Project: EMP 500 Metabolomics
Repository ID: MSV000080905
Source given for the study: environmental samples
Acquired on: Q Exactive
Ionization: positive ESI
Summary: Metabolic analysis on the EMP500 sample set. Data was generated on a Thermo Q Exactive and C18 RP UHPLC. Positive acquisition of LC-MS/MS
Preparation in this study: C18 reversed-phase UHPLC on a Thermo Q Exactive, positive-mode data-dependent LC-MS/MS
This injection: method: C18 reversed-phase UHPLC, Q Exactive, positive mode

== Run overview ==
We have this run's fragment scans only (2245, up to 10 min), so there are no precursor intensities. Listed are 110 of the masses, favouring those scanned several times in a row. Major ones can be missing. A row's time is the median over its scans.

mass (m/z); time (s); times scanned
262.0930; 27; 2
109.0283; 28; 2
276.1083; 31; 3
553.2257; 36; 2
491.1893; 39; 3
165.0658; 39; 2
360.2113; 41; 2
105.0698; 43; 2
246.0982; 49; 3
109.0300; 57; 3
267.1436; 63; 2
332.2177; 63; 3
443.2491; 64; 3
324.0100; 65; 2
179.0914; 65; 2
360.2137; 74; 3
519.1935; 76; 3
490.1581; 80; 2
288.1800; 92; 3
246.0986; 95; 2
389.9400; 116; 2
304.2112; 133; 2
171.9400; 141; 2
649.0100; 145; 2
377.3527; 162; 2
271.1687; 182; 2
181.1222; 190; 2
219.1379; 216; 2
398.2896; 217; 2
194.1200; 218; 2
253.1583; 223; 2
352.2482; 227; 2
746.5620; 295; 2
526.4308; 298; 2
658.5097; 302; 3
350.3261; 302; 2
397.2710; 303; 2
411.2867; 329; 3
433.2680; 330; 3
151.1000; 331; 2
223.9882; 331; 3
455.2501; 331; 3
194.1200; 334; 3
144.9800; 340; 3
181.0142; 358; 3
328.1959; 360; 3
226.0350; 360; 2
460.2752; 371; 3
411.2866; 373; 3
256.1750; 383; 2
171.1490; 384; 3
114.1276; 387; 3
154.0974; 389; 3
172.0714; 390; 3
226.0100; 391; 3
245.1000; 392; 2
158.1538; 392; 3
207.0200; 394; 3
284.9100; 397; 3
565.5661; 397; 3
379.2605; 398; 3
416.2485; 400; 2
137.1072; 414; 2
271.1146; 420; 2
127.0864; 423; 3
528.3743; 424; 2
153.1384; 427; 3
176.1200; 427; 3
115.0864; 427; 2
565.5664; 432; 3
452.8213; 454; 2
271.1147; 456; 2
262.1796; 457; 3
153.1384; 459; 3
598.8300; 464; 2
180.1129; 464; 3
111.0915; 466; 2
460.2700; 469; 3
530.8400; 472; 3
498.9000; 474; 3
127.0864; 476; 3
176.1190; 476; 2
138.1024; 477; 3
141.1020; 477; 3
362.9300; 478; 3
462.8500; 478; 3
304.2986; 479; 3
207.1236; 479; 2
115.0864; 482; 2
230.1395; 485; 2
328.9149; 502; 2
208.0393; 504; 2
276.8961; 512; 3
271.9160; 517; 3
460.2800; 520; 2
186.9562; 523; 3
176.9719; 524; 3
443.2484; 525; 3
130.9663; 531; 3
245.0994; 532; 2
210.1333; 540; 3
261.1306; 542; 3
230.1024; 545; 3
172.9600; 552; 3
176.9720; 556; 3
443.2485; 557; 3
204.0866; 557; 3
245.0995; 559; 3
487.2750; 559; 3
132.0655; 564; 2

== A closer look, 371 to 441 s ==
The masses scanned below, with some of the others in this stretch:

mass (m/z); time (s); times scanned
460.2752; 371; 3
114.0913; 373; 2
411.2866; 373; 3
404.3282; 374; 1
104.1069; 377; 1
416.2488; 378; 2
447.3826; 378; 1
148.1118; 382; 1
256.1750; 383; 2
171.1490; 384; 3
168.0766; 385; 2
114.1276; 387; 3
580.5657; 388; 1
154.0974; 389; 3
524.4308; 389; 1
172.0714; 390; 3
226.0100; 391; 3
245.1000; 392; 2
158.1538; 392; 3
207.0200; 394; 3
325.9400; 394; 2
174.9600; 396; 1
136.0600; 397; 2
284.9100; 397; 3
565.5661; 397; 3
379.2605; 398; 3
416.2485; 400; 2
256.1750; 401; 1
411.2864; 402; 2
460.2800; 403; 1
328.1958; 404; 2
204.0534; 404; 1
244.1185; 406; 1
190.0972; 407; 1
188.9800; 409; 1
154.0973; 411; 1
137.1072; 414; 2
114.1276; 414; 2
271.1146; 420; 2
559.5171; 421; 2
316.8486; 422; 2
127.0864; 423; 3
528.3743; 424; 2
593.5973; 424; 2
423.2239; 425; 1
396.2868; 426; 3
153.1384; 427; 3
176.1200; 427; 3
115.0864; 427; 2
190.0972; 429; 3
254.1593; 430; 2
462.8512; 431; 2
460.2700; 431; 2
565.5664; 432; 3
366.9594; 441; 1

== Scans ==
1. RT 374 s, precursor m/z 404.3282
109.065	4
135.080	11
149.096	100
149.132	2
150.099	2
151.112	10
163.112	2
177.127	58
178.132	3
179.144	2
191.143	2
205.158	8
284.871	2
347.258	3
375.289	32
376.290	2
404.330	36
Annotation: Candidate ion formulas, none certain: C22H47NO3P+, score 0.15; C24H42N3O2+, score 0.10. Small ions: 151.112 C10H15O+, 149.096 C10H13O+.

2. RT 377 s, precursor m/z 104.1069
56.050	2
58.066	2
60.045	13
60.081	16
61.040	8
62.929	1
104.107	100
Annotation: [M]+ of C5H14NO, probably Choline, C[N+](C)(C)CCO. Confidence 0.81.
Assigned peaks: m/z 104.107 C5H14NO+ (precursor); m/z 60.081 C3H10N+ protonated trimethylamine; m/z 60.045 C2H6NO+ loss of C3H8; m/z 58.066 C3H8N+ dimethyliminium; m/z 56.050 C3H6N+
Ranked candidates for C5H14NO [M]+: Choline, C[N+](C)(C)CCO, p=0.81; something else, p=0.19

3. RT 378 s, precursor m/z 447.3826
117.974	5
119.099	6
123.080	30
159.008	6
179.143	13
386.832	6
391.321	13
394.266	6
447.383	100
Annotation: Tentative composition C29H51O3+. Confidence 0.79.
Assigned peaks: m/z 447.383 C29H51O3+ (precursor); m/z 391.321 C25H43O3+ loss of C4H8; m/z 179.143 C12H19O+; m/z 123.080 C8H11O+
Ranked candidates for C29H50O3 [M+H]+: CCCCCCCCCC(CCC(C)C(=O)O)c1cc(C(C)(C)C)c(O)c(C(C)(C)C)c1, p=0.13; 6-(3,5-ditert-butyl-4-hydroxyphenyl)pentadecanoic acid, CCCCCCCCCC(CCCCC(=O)O)c1cc(C(C)(C)C)c(O)c(C(C)(C)C)c1, p=0.03; something else, p=0.84

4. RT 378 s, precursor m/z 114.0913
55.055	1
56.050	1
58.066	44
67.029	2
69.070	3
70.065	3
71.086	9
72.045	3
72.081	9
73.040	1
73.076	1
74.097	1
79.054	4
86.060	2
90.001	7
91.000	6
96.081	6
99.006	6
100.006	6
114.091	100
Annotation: The ion is C6H12NO+. Confidence 0.99.
Assigned peaks: m/z 114.091 C6H12NO+ (precursor); m/z 96.081 C6H10N+ loss of H2O; m/z 79.054 C6H7+ loss of H2O + NH3; m/z 72.081 C4H10N+ loss of C2H2O; m/z 72.045 C3H6NO+ loss of C3H6; m/z 71.086 C5H11+ loss of HNCO; m/z 70.065 C4H8N+ loss of C2H4O; m/z 69.070 C5H9+ loss of CH3NO; m/z 58.066 C3H8N+ loss of C3H4O

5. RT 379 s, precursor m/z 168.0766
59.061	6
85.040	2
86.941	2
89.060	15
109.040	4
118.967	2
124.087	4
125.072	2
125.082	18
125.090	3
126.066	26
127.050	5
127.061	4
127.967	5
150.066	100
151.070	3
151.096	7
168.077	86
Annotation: Likely formula C7H9N3O2 ([M+H]+, ion C7H10N3O2+). Confidence 0.96.
Assigned peaks: m/z 168.077 C7H10N3O2+ (precursor); m/z 150.066 C7H8N3O+ loss of H2O; m/z 127.050 C5H7N2O2+ loss of C2H3N; m/z 126.066 C5H8N3O+ loss of C2H2O; m/z 124.087 C6H10N3+ loss of CO2; m/z 109.040 C5H5N2O+ loss of C2H5NO; m/z 59.061 C2H7N2+
Ranked candidates for C7H9N3O2 [M+H]+: N-(6-methoxypyrimidin-4-yl)acetamide, COc1cc(NC(C)=O)ncn1, p=0.06; CC(=O)c1c(N)nc(C)[nH]c1=O (in silico), p=0.04; N-(2-methyl-6-oxo-1H-pyrimidin-4-yl)acetamide, CC(=O)Nc1cc(=O)[nH]c(C)n1 (in silico), p=0.03; something else, p=0.87

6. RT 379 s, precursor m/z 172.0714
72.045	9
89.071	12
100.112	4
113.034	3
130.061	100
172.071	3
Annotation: Likely formula C6H9N3O3 ([M+H]+, ion C6H10N3O3+). Confidence 0.91.
Assigned peaks: m/z 172.071 C6H10N3O3+ (precursor); m/z 130.061 C4H8N3O2+ loss of C2H2O; m/z 89.071 C3H9N2O+ loss of C3HNO2; m/z 72.045 C3H6NO+
Ranked candidates for C6H9N3O3 [M+H]+: 1-[2-(nitromethylidene)imidazolidin-1-yl]ethanone, CC(=O)N1CCNC1=C[N+](=O)[O-], p=0.11; something else, p=0.89

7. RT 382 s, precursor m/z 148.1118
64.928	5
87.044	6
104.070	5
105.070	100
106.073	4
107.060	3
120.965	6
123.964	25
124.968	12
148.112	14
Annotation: The ion is C10H14N+. Confidence 0.99.
Assigned peaks: m/z 148.112 C10H14N+ (precursor); m/z 105.070 C8H9+ loss of C2H5N

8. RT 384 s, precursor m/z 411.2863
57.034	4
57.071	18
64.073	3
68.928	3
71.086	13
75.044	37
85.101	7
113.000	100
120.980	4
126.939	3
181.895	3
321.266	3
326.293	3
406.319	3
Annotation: [M+H]+ of C20H43O6P; a weak lead is mlpa(O-16:0), CCCCCCCCCCCCCCCCOCC(O)COP(=O)(O)OC or something close to it. Confidence 0.63. Likely class: Glycerophospholipids.
Assigned peaks: m/z 113.000 CH6O4P+; m/z 85.101 C6H13+; m/z 75.044 C3H7O2+; m/z 71.086 C5H11+; m/z 57.071 C4H9+; m/z 57.034 C3H5O+

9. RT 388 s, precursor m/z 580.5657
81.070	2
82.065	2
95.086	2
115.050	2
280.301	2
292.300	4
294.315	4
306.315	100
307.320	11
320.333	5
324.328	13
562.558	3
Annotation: Tentatively the lipid Cer 37:1;O2 (C37H73NO3, [M+H]+). Confidence 0.58.
Assigned peaks: m/z 324.328 C21H42NO+; m/z 320.333 C22H42N+; m/z 306.315 C21H40N+; m/z 292.300 C20H38N+

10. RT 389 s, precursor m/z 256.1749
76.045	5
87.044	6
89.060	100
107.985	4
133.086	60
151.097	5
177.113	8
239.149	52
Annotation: Best structure, with high confidence: pentaethylene glycol, OCCOCCOCCOCCOCCO (C10H22O6, [M+NH4]+). Confidence 0.91. Likely class: Organooxygen compounds.
Assigned peaks: m/z 239.149 C10H23O6+ loss of NH3; m/z 177.113 C8H17O4+; m/z 151.097 C6H15O4+; m/z 133.086 C6H13O3+; m/z 89.060 C4H9O2+; m/z 87.044 C4H7O2+
Ranked candidates for C10H22O6 [M+NH4]+: pentaethylene glycol, OCCOCCOCCOCCOCCO, p=0.91; something else, p=0.09

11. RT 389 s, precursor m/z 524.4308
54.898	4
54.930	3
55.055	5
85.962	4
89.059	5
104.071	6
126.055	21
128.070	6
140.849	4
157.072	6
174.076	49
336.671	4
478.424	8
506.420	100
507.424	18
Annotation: Tentative composition C31H58NO5+. Confidence 0.86.
Assigned peaks: m/z 506.420 C31H56NO4+ loss of H2O; m/z 478.424 C30H56NO3+ loss of CH2O2; m/z 174.076 C7H12NO4+; m/z 128.070 C6H10NO2+; m/z 126.055 C6H8NO2+; m/z 104.071 C4H10NO2+; m/z 55.055 C4H7+

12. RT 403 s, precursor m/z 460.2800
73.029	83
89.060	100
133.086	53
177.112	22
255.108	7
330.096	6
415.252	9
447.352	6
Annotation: Candidate ion formulas, none certain: C21H44NNaO6P+, score 0.55; C25H38N3O5+, score 0.31. The first would be C21H44NO6P as [M+Na]+. Small ions: 133.086 C6H13O3+, 89.060 C4H9O2+, 73.029 C3H5O2+.

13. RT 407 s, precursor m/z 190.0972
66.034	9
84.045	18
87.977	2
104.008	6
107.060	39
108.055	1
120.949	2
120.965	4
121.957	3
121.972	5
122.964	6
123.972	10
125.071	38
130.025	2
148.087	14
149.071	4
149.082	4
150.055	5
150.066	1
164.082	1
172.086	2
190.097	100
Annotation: Likely formula C10H11N3O ([M+H]+, ion C10H12N3O+). Confidence 0.92.
Assigned peaks: m/z 190.097 C10H12N3O+ (precursor); m/z 172.086 C10H10N3+ loss of H2O; m/z 149.071 C8H9N2O+ loss of C2H3N; m/z 148.087 C8H10N3+ loss of C2H2O; m/z 125.071 C6H9N2O+ loss of C4H3N; m/z 107.060 C6H7N2+ loss of C4H5NO; m/z 84.045 C4H6NO+; m/z 66.034 C4H4N+
Ranked candidates for C10H11N3O [M+H]+: Cc1cc(C)n2c(=O)cc(C)nc2n1 (in silico), p=0.20; something else, p=0.80

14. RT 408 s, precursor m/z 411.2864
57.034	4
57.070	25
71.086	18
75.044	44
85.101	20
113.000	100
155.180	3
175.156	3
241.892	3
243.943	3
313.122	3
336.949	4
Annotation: [M+H]+ of C20H43O6P; a weak lead is mlpa(O-16:0), CCCCCCCCCCCCCCCCOCC(O)COP(=O)(O)OC or something close to it. Confidence 0.64. Likely class: Glycerophospholipids.
Assigned peaks: m/z 113.000 CH6O4P+; m/z 85.101 C6H13+; m/z 75.044 C3H7O2+; m/z 71.086 C5H11+; m/z 57.070 C4H9+

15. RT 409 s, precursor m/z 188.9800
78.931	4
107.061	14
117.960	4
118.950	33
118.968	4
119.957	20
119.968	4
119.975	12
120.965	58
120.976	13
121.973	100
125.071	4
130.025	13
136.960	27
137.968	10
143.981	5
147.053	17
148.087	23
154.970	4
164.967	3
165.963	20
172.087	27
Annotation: Reads as inorganic or metal-containing ion. Confidence 0.80.

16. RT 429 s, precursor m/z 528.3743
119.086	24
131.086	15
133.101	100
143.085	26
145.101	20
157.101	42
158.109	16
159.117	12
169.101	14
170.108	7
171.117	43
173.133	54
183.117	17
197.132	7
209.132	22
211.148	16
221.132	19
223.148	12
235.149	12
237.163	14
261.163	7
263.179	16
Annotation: Candidate ion formulas, none certain: C25H54NO10+, score 0.22. Small ions: 173.133 C13H17+, 171.117 C13H15+, 169.101 C13H13+, 159.117 C12H15+, 157.101 C12H13+, 145.101 C11H13+, 143.085 C11H11+, 133.101 C10H13+, 131.086 C10H11+, 119.086 C9H11+.

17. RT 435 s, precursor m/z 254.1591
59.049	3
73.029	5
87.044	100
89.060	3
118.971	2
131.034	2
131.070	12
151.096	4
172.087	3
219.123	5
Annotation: The ion is C10H24NO6+. Confidence 1.00.
Assigned peaks: m/z 219.123 C10H19O5+ loss of H2O + NH3; m/z 151.096 C6H15O4+; m/z 131.070 C6H11O3+; m/z 87.044 C4H7O2+; m/z 73.029 C3H5O2+

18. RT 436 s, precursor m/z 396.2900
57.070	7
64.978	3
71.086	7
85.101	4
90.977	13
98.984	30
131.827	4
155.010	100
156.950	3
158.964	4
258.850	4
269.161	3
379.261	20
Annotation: Small ions: 71.086 C5H11+, 57.070 C4H9+.

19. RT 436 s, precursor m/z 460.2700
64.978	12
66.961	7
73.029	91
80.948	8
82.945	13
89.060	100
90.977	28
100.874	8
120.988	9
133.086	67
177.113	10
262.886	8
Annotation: Candidate ion formulas, none certain: C26H38NO6+, score 0.20. Small ions: 133.086 C6H13O3+, 89.060 C4H9O2+, 73.029 C3H5O2+.

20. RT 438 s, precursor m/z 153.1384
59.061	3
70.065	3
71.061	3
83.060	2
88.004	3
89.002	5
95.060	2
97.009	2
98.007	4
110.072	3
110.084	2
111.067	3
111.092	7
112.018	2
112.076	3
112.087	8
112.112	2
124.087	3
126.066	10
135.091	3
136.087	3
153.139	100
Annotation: Tentative composition C9H17N2+.

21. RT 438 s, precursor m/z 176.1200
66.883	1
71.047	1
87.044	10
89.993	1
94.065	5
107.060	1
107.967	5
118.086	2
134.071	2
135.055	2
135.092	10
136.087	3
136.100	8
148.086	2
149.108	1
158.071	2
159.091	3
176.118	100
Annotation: Tentative composition C10H14N3+. Confidence 0.84.
Assigned peaks: m/z 176.118 C10H14N3+ (precursor); m/z 159.091 C10H11N2+ loss of NH3; m/z 149.108 C9H13N2+ loss of HCN; m/z 148.086 C8H10N3+ loss of C2H4; m/z 136.100 C8H12N2+•; m/z 136.087 C7H10N3+ loss of C3H4; m/z 135.092 C8H11N2+ loss of C2H3N; m/z 134.071 C7H8N3+ loss of C3H6; m/z 107.060 C6H7N2+ loss of C4H7N; m/z 94.065 C6H8N+ loss of C4H6N2

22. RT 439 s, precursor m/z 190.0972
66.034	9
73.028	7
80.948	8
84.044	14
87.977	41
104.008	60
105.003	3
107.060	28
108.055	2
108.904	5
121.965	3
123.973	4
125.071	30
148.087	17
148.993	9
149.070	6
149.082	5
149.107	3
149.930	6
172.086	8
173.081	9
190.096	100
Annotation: Tentative composition C10H12N3O+.

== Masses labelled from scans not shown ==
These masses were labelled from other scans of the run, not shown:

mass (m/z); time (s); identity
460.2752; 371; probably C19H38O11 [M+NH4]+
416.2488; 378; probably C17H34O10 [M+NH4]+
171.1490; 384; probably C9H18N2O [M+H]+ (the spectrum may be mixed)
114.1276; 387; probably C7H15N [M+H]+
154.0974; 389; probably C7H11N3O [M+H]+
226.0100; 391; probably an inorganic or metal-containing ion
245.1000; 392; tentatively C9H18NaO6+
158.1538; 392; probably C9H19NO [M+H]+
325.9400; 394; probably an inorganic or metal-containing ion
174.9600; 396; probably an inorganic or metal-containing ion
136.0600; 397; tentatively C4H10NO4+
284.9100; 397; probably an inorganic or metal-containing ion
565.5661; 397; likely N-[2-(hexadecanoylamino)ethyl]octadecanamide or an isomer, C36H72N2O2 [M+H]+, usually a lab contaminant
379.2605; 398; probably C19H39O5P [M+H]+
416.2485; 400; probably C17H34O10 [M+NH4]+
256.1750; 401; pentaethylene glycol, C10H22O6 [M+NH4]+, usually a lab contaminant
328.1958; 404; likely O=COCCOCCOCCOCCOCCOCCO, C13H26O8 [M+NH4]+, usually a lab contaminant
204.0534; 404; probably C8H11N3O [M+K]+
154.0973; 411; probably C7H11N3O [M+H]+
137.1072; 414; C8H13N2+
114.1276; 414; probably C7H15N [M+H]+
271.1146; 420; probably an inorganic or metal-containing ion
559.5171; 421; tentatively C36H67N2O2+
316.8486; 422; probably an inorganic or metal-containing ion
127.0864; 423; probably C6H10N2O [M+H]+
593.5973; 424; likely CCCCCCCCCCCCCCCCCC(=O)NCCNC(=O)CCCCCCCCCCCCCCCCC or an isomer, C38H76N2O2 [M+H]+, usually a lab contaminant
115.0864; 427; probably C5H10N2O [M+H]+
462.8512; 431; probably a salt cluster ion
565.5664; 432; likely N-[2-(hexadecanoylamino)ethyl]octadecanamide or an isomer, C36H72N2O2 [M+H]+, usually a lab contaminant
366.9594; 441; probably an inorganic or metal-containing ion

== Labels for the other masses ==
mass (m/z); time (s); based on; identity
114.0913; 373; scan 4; C6H12NO+
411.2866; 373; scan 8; tentatively mlpa(O-16:0) or an isomer, C20H43O6P [M+H]+
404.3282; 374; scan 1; not assigned
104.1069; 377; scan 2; likely Choline, C5H14NO [M]+
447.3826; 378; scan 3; tentatively C29H51O3+
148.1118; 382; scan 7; C10H14N+
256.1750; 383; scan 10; pentaethylene glycol, C10H22O6 [M+NH4]+, usually a lab contaminant
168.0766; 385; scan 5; probably C7H9N3O2 [M+H]+
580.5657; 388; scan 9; tentatively Cer 37:1;O2, C37H73NO3 [M+H]+
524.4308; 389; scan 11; tentatively C31H58NO5+
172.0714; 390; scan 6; probably C6H9N3O3 [M+H]+
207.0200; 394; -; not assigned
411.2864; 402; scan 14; tentatively mlpa(O-16:0) or an isomer, C20H43O6P [M+H]+
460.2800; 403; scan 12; not assigned
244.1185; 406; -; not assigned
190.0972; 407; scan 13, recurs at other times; probably C10H11N3O [M+H]+ (perhaps background, or a peak's tail)
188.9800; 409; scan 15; probably an inorganic or metal-containing ion
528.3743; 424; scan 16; not assigned
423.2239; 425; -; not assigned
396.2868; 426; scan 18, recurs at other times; not assigned (perhaps background, or a peak's tail)
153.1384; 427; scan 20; tentatively C9H17N2+
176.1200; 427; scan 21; tentatively C10H14N3+
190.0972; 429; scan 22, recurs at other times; tentatively C10H12N3O+ (perhaps background, or a peak's tail)
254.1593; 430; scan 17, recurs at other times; C10H24NO6+ (perhaps background, or a peak's tail)
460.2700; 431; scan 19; not assigned